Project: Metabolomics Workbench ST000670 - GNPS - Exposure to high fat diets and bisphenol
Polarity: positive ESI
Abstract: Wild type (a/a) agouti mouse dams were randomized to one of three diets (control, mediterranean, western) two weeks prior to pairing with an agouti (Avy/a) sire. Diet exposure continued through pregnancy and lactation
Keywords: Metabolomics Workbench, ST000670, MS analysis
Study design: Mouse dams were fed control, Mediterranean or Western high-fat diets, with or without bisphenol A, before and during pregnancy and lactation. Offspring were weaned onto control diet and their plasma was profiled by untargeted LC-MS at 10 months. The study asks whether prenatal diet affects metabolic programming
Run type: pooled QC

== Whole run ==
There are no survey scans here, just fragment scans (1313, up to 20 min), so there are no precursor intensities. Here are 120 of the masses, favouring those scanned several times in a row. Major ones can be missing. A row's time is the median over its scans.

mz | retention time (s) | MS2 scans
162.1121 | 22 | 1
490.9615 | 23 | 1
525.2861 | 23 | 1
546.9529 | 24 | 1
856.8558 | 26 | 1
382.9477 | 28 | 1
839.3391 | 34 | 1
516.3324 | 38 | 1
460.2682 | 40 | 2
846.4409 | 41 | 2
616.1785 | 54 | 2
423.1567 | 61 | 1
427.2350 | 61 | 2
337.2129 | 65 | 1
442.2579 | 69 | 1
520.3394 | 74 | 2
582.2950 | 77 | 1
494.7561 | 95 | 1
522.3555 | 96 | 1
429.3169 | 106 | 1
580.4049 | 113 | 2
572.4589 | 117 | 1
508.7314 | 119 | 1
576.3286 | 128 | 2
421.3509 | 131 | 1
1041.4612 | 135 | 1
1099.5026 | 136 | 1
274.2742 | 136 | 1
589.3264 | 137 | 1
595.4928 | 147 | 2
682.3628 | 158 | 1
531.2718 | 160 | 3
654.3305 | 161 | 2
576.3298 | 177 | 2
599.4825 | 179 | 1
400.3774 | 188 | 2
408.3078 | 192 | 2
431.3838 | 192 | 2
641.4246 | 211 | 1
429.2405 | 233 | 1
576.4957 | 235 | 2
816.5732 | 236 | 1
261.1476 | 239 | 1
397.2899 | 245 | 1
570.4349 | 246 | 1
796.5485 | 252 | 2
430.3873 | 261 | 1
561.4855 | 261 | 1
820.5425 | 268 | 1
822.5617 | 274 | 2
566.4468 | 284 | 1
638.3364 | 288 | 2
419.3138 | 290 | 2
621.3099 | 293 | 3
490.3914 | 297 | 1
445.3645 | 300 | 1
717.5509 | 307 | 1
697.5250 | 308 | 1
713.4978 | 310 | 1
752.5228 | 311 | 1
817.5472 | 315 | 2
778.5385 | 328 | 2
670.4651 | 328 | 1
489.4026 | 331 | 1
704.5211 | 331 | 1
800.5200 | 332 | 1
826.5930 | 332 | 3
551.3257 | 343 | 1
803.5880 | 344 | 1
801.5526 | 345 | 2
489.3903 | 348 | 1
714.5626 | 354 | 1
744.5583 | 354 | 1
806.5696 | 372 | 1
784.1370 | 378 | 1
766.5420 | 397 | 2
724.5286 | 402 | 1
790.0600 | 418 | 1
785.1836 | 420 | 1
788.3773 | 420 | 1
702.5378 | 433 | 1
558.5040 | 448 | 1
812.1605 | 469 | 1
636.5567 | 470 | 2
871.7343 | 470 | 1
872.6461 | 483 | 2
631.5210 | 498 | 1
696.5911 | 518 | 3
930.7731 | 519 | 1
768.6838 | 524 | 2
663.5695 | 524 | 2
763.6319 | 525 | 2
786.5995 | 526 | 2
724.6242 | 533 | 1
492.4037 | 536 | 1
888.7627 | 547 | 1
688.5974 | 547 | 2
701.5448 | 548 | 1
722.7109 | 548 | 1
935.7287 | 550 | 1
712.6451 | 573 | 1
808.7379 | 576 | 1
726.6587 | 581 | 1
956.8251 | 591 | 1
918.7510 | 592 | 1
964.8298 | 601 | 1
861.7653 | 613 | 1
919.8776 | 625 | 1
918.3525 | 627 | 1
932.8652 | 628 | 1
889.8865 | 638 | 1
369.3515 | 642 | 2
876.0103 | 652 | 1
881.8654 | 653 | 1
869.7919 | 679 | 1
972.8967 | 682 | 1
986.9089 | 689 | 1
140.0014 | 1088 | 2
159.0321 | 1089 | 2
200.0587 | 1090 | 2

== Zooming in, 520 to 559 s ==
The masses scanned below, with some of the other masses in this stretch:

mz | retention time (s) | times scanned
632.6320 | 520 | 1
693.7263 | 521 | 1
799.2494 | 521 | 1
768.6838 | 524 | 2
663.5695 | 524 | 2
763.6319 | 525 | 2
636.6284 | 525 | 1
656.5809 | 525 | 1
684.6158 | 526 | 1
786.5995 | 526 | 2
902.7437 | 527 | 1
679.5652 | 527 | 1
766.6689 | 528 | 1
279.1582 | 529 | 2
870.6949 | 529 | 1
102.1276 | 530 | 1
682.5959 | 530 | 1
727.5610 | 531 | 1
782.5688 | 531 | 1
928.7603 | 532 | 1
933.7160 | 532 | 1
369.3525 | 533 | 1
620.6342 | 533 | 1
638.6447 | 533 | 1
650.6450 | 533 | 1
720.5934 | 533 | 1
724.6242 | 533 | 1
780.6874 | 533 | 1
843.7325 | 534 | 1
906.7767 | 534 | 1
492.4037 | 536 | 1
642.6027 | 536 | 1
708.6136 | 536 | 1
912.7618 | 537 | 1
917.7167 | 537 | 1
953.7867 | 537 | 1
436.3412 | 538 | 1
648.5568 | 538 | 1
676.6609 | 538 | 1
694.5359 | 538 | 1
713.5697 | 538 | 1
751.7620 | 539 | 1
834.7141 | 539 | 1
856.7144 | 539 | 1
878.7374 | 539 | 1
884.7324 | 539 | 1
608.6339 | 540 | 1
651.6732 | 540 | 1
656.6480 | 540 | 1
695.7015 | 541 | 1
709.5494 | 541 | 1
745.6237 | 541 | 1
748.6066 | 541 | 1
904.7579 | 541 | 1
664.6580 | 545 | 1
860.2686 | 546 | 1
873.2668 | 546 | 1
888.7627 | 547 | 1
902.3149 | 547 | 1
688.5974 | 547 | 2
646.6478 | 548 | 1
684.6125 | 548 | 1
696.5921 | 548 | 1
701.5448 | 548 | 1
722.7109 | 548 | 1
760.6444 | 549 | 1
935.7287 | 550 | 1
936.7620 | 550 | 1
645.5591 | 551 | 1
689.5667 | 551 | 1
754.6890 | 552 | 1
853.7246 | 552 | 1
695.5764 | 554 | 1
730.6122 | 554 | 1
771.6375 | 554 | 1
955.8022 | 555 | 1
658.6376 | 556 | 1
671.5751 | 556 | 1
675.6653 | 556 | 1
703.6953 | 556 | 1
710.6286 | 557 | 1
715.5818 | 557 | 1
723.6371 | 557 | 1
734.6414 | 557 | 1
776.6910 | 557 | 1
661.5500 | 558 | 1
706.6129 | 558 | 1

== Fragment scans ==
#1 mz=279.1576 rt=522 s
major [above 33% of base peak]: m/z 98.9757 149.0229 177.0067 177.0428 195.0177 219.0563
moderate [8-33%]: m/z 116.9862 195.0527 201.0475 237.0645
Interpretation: Ion C16H23O4+, likely [M+H]+ of C16H22O4; structure open. Some main peaks are unassigned, so the spectrum may be mixed.

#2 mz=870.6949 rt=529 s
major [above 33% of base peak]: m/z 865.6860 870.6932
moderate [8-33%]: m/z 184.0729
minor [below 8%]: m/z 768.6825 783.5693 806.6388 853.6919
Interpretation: Best ion formula, uncertain: C50H97NO8P+.

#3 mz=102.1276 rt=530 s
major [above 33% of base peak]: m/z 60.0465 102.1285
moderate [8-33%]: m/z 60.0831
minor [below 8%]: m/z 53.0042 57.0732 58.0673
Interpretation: Best ion formula, uncertain: C6H16N+. May be an in-source fragment.

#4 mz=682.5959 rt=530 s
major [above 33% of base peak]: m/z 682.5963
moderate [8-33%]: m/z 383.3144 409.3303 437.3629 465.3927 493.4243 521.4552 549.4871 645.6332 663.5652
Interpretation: triacylglycerol; TG 38:1; C41H76O6; [M+NH4]+. Only the total of carbons and double bonds is known.
Peak assignments:
- 682.5963: precursor
- 549.4871: C35H65O4+ loss of C6H15NO2
- 521.4552: C33H61O4+ loss of C8H19NO2
- 493.4243: C31H57O4+ loss of C10H23NO2
- 465.3927: C29H53O4+
- 437.3629: C27H49O4+
- 409.3303: C25H45O4+
- 383.3144: C23H43O4+

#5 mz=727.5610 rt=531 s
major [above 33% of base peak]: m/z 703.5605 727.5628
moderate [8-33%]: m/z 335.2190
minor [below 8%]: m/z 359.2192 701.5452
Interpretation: Best ion formula, uncertain: C47H76NaO4+. Another ion of the same compound would help confirm this.

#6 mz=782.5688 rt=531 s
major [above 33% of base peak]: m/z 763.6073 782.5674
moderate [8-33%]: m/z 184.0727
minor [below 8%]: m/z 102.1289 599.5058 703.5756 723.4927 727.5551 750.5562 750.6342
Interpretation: Best ion formula, uncertain: C44H81NO8P+.

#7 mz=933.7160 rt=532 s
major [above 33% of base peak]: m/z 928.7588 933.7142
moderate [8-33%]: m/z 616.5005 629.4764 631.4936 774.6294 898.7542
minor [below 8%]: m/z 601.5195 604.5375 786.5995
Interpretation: Composition C57H98NaO8+; not identified further. Another ion of the same compound would help confirm this.

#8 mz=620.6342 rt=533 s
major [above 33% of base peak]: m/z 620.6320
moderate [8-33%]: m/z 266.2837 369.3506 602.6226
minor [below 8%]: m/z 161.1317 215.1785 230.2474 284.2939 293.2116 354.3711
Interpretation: Composition C41H82NO2+; not identified further.
Peak assignments:
- 620.6320: precursor
- 602.6226: C41H80NO+ loss of H2O
- 354.3711: C23H48NO+
- 284.2939: C18H38NO+
- 266.2837: C18H36N+
- 230.2474: C14H32NO+
- 215.1785: C16H23+
- 161.1317: C12H17+

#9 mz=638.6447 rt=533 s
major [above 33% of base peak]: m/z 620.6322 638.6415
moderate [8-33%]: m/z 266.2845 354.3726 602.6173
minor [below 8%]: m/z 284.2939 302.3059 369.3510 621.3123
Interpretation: Composition C41H84NO3+; not identified further. Likely class: Sphingolipids.
Peak assignments:
- 638.6415: precursor
- 620.6322: C41H82NO2+ loss of H2O
- 354.3726: C23H48NO+
- 284.2939: C18H38NO+
- 266.2845: C18H36N+

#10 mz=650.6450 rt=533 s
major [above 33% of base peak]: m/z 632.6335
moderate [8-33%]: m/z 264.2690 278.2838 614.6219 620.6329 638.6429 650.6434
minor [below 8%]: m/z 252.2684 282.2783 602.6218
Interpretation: Composition C42H84NO3+; not identified further. Likely class: Sphingolipids.
Peak assignments:
- 650.6434: precursor
- 632.6335: C42H82NO2+ loss of H2O
- 620.6329: C41H82NO2+ loss of CH2O
- 614.6219: C42H80NO+ loss of 2 H2O
- 278.2838: C19H36N+
- 264.2690: C18H34N+

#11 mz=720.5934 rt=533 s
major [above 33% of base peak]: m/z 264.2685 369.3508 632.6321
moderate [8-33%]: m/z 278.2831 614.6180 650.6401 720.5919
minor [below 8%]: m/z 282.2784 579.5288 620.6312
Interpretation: Composition C47H78NO4+; not identified further. A better scan would help confirm this. Some main peaks are unassigned, so the spectrum may be mixed.

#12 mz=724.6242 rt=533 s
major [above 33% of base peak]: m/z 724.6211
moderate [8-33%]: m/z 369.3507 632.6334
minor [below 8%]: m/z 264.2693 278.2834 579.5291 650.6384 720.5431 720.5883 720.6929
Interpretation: Best ion formula, uncertain: C47H82NO4+.
Peak assignments:
- 724.6211: precursor
- 369.3507: C27H45+
- 278.2834: C19H36N+
- 264.2693: C18H34N+

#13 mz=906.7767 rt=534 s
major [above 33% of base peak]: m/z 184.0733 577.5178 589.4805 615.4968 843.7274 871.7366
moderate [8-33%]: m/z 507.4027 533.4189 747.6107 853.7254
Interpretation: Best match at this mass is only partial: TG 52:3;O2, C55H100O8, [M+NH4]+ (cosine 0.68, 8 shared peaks).

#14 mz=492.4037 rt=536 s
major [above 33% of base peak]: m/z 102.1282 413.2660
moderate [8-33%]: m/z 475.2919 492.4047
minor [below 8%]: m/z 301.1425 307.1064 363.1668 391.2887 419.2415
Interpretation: Best ion formula, uncertain: C30H54NO4+. A better scan would help confirm this. Some main peaks are unassigned, so the spectrum may be mixed.

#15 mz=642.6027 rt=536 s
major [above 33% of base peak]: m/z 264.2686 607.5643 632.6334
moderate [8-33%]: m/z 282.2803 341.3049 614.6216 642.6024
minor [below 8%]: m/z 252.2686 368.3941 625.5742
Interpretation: Composition C39H80NO5+; not identified further. Likely class: Glycerolipids.
Peak assignments:
- 642.6024: precursor
- 625.5742: C39H77O5+ loss of NH3
- 607.5643: C39H75O4+ loss of H2O + NH3
- 341.3049: C21H41O3+
- 282.2803: C18H36NO+
- 264.2686: C18H34N+
- 252.2686: C17H34N+

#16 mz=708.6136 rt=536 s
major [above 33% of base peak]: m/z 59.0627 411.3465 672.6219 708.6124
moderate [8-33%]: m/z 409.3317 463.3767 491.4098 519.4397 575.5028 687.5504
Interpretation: [M+NH4]+ of TG 40:2, C43H78O6 (rule-based lipid annotation).
Peak assignments:
- 708.6124: precursor
- 575.5028: C37H67O4+ loss of C6H15NO2
- 519.4397: C33H59O4+ loss of C10H23NO2
- 491.4098: C31H55O4+
- 463.3767: C29H51O4+
- 411.3465: C25H47O4+
- 409.3317: C25H45O4+

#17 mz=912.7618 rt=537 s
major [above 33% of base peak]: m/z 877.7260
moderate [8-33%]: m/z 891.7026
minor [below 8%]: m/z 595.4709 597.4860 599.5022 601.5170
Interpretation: Best ion formula, uncertain: C57H102NO7+.
Peak assignments:
- 877.7260: C57H97O6+ loss of H2O + NH3
- 601.5170: C39H69O4+
- 599.5022: C39H67O4+
- 597.4860: C39H65O4+
- 595.4709: C39H63O4+

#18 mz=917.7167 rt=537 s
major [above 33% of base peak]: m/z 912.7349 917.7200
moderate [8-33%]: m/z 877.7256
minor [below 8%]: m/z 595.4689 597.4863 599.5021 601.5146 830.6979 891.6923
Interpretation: Composition C57H98NaO7+; not identified further. Another ion of the same compound would help confirm this.

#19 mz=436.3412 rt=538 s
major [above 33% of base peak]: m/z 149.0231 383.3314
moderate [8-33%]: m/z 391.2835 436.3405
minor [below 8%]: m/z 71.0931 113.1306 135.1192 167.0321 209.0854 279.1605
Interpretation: Composition C26H46NO4+; not identified further. A better scan would help confirm this. Some main peaks are unassigned, so the spectrum may be mixed.

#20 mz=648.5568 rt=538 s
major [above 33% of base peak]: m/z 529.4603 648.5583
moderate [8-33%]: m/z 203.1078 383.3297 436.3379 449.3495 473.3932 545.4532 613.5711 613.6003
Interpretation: Best ion formula, uncertain: C40H74NO5+.

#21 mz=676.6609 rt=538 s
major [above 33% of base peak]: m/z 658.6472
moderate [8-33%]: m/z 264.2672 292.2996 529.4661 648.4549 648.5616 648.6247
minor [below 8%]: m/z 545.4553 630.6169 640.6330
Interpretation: Likely the lipid Cer 44:2;O2 (C44H85NO3, [M+H]+).
Peak assignments:
- 658.6472: C44H84NO2+ loss of H2O
- 630.6169: C42H80NO2+ loss of C2H6O
- 292.2996: C20H38N+
- 264.2672: C18H34N+

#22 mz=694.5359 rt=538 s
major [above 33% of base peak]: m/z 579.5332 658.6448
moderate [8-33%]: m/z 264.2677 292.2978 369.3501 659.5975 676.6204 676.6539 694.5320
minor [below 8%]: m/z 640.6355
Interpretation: Best ion formula, uncertain: C37H77NO8P+.

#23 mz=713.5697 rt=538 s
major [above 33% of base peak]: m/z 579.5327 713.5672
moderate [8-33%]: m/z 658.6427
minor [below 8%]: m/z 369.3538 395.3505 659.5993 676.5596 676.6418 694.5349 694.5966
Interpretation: Appears at about the same time as scan 16, and together they fit one molecule, C43H78O6, as [M+NH4]+ there and [M+Na]+ here. That would make the ion C43H78NaO6+.
Peak assignments:
- 713.5672: precursor
- 369.3538: C27H45+

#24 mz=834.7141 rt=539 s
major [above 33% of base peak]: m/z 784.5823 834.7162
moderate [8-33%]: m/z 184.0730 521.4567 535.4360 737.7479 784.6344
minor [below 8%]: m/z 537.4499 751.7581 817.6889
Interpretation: Best ion formula, uncertain: C51H96NO7+. The call may need more than this one scan.

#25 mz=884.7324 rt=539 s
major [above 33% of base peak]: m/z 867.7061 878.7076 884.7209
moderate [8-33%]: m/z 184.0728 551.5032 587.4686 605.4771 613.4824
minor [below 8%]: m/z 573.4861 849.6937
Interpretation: Best ion formula, uncertain: C53H99NNaO7+. Another ion of the same compound would help confirm this.
Peak assignments:
- 867.7061: C53H96NaO7+ loss of NH3
- 613.4824: C37H66NaO5+

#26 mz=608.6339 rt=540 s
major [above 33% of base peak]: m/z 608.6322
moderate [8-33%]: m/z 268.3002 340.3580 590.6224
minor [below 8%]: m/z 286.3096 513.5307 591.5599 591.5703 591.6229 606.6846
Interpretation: Ion C40H82NO2+, likely [M+H]+ of C40H81NO2; structure open.
Peak assignments:
- 608.6322: precursor
- 590.6224: C40H80NO+ loss of H2O
- 340.3580: C22H46NO+
- 286.3096: C18H40NO+
- 268.3002: C18H38N+

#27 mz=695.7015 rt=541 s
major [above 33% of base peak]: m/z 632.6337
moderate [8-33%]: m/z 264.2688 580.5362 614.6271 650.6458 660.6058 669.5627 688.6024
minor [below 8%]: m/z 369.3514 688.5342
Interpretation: Mass differences fit C2H7N to 650.6458. Ranked ion formulas (unconfirmed): C44H91N2O3+, score 0.50.

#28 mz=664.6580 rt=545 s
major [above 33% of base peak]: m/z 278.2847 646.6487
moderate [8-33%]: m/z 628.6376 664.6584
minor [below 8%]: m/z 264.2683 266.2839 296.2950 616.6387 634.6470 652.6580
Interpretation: Ion C43H86NO3+, likely [M+H]+ of C43H85NO3; structure open.
Peak assignments:
- 664.6584: precursor
- 646.6487: C43H84NO2+ loss of H2O
- 634.6470: C42H84NO2+ loss of CH2O
- 628.6376: C43H82NO+ loss of 2 H2O
- 296.2950: C19H38NO+
- 278.2847: C19H36N+
- 264.2683: C18H34N+

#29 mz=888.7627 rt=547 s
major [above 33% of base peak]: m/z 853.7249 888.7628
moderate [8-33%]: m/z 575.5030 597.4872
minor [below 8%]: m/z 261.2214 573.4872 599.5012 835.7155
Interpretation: Ion C55H102NO7+, likely [M+NH4]+ of C55H98O7; structure open. Likely class: Glycerolipids.
Peak assignments:
- 888.7628: precursor
- 853.7249: C55H97O6+ loss of H2O + NH3
- 575.5030: C37H67O4+
- 573.4872: C37H65O4+

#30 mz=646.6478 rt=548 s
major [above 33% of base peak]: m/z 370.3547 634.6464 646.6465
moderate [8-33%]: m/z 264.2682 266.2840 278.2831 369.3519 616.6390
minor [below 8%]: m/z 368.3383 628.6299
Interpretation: Comes out with scan 28, and together they fit one molecule, C43H85NO3, as [M+H]+ there and [M+H-H2O]+ here. That would make the ion C43H84NO2+.
Peak assignments:
- 646.6465: precursor
- 616.6390: C42H82NO+ loss of CH2O
- 278.2831: C19H36N+
- 266.2840: C18H36N+
- 264.2682: C18H34N+

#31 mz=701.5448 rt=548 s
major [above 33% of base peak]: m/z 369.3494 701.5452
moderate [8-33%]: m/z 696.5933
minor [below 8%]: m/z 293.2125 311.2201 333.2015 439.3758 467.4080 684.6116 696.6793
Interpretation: Ion C45H74NaO4+, likely [M+Na]+ of C45H74O4; structure open. Another ion of the same compound would help confirm this.
Peak assignments:
- 701.5452: precursor
- 293.2125: C18H29O3+

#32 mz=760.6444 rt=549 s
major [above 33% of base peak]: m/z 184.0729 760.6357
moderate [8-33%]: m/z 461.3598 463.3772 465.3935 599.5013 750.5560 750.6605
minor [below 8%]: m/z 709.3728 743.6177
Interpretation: Lipid: TG 44:4 (C47H82O6, [M+NH4]+). Only the total of carbons and double bonds is known.
Peak assignments:
- 743.6177: C47H83O6+ loss of NH3
- 599.5013: C39H67O4+ loss of C8H19NO2
- 465.3935: C29H53O4+
- 463.3772: C29H51O4+
- 461.3598: C29H49O4+

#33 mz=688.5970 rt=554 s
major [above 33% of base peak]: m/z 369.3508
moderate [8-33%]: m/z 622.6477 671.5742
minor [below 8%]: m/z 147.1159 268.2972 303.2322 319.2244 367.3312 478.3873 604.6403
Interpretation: [M+NH4]+ of CE 20:5, C47H74O2.
Peak assignments:
- 671.5742: C47H75O2+ loss of NH3
- 369.3508: C27H45+
- 303.2322: C20H31O2+

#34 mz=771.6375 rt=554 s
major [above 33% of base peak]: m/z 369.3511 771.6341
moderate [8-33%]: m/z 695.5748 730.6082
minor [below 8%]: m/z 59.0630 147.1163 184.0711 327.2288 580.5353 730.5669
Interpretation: Composition C51H83N2O3+; not identified further. Another ion of the same compound would help confirm this.
Peak assignments:
- 771.6341: precursor
- 695.5748: C49H75O2+ loss of C2H8N2O
- 369.3511: C27H45+

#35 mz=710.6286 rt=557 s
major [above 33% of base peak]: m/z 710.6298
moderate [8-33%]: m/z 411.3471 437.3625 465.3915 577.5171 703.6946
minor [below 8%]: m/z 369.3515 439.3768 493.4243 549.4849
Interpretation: Lipid: TG 40:1 (C43H80O6, [M+NH4]+).
Peak assignments:
- 710.6298: precursor
- 577.5171: C37H69O4+ loss of C6H15NO2
- 549.4849: C35H65O4+ loss of C8H19NO2
- 493.4243: C31H57O4+
- 465.3915: C29H53O4+
- 439.3768: C27H51O4+
- 437.3625: C27H49O4+
- 411.3471: C25H47O4+
- 369.3515: C27H45+

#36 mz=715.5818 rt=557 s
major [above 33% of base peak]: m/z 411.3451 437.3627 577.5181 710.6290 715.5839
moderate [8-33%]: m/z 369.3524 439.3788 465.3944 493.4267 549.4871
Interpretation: Elutes with scan 35, and together they fit one molecule, C43H80O6, as [M+NH4]+ there and [M+Na]+ here. So this ion is probably C43H80NaO6+.
Peak assignments:
- 715.5839: precursor
- 369.3524: C27H45+

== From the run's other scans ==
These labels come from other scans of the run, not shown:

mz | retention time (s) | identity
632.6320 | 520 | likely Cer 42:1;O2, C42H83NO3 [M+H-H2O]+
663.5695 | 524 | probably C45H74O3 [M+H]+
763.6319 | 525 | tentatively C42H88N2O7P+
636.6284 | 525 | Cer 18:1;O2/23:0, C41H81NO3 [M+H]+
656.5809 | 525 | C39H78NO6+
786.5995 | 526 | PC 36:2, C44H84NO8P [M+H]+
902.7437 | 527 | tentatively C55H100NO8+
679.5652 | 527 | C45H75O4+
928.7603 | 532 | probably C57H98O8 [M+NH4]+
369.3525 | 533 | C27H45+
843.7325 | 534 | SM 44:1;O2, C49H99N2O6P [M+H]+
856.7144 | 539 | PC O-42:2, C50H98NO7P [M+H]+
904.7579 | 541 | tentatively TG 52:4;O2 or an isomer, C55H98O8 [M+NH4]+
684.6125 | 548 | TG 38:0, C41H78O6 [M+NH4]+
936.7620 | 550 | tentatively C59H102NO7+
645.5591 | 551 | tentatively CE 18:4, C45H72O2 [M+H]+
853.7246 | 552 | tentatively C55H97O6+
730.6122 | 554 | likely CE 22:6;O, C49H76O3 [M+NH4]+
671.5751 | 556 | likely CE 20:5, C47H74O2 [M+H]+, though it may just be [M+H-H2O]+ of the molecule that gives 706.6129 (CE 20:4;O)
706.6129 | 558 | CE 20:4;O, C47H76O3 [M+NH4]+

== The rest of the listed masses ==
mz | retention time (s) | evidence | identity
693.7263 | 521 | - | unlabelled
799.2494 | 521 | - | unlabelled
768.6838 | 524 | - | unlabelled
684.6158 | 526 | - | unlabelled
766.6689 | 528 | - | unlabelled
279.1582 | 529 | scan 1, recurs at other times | probably C16H22O4 [M+H]+ (the spectrum may be mixed) (perhaps background, or a peak's tail)
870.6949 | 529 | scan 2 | tentatively C50H97NO8P+
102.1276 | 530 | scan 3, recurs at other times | tentatively C6H16N+ (perhaps background, or a peak's tail)
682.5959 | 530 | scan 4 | TG 38:1, C41H76O6 [M+NH4]+
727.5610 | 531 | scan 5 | tentatively C47H76NaO4+
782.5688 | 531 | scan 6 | tentatively C44H81NO8P+
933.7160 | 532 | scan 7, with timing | probably [M+Na]+ of the molecule that gives 928.7603 (C57H98O8)
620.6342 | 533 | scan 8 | C41H82NO2+
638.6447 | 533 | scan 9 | C41H84NO3+
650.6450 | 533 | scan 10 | C42H84NO3+
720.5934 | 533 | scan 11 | probably C47H78NO4+ (the spectrum may be mixed)
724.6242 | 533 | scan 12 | tentatively C47H82NO4+
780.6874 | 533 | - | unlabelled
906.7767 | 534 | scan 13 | unlabelled
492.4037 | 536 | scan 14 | tentatively C30H54NO4+ (the spectrum may be mixed)
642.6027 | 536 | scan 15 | C39H80NO5+
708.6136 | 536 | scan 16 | TG 40:2, C43H78O6 [M+NH4]+
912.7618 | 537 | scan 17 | tentatively C57H102NO7+
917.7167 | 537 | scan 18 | probably C57H98NaO7+
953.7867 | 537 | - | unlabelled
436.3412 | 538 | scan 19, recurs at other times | probably C26H46NO4+ (the spectrum may be mixed) (perhaps background, or a peak's tail)
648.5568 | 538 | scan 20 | tentatively C40H74NO5+
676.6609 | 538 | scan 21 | likely Cer 44:2;O2, C44H85NO3 [M+H]+
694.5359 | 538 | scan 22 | tentatively C37H77NO8P+
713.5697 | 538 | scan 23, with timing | probably [M+Na]+ of the molecule that gives 708.6136 (TG 40:2)
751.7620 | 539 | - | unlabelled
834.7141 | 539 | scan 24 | tentatively C51H96NO7+
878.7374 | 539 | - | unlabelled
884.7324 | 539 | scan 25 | tentatively C53H99NNaO7+
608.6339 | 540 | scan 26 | probably C40H81NO2 [M+H]+
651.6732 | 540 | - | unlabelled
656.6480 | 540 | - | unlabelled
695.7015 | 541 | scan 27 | unlabelled
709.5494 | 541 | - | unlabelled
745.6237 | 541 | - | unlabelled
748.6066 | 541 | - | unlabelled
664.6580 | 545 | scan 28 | probably C43H85NO3 [M+H]+
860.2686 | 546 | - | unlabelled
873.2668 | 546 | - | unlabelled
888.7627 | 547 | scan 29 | probably C55H98O7 [M+NH4]+
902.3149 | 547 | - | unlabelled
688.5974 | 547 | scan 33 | CE 20:5, C47H74O2 [M+NH4]+
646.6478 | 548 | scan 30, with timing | probably [M+H-H2O]+ of the molecule that gives 664.6580 (C43H85NO3)
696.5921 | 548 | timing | probably [M+NH4]+ of the molecule that gives 701.5448 (C45H74O4)
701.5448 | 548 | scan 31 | probably C45H74O4 [M+Na]+
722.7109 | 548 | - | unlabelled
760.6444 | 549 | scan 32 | TG 44:4, C47H82O6 [M+NH4]+
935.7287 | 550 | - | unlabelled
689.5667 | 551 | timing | probably [M+Na]+ of the molecule that gives 684.6125 (TG 38:0)
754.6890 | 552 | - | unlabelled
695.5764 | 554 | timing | probably [M+H-H2O]+ of the molecule that gives 730.6122 (likely CE 22:6;O)
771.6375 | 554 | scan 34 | probably C51H83N2O3+
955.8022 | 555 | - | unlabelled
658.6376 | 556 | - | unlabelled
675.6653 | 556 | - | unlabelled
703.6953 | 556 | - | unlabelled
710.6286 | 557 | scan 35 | TG 40:1, C43H80O6 [M+NH4]+
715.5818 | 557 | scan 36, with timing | probably [M+Na]+ of the molecule that gives 710.6286 (TG 40:1)
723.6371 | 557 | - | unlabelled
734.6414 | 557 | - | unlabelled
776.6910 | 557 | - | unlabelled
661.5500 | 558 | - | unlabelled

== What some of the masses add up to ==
- At 532 s, 2 masses probably come from one molecule, C57H98O8: 928.7603 [M+NH4]+ and 933.7160 [M+Na]+.
- At 536 s, 2 masses probably come from one molecule, TG 40:2 (C43H78O6): 708.6136 [M+NH4]+ and 713.5697 [M+Na]+.
- At 545 s, 2 masses probably come from one molecule, C43H85NO3: 664.6580 [M+H]+ and 646.6478 [M+H-H2O]+.
- At 548 s, 2 masses probably come from one molecule, TG 38:0 (C41H78O6): 684.6125 [M+NH4]+ and 689.5667 [M+Na]+.
- At 548 s, 2 masses probably come from one molecule, C45H74O4: 701.5448 [M+Na]+ and 696.5921 [M+NH4]+.
- At 554 s, 2 masses probably come from one molecule, likely CE 22:6;O (C49H76O3): 730.6122 [M+NH4]+ and 695.5764 [M+H-H2O]+.
- At 557 s, 2 masses probably come from one molecule, TG 40:1 (C43H80O6): 710.6286 [M+NH4]+ and 715.5818 [M+Na]+.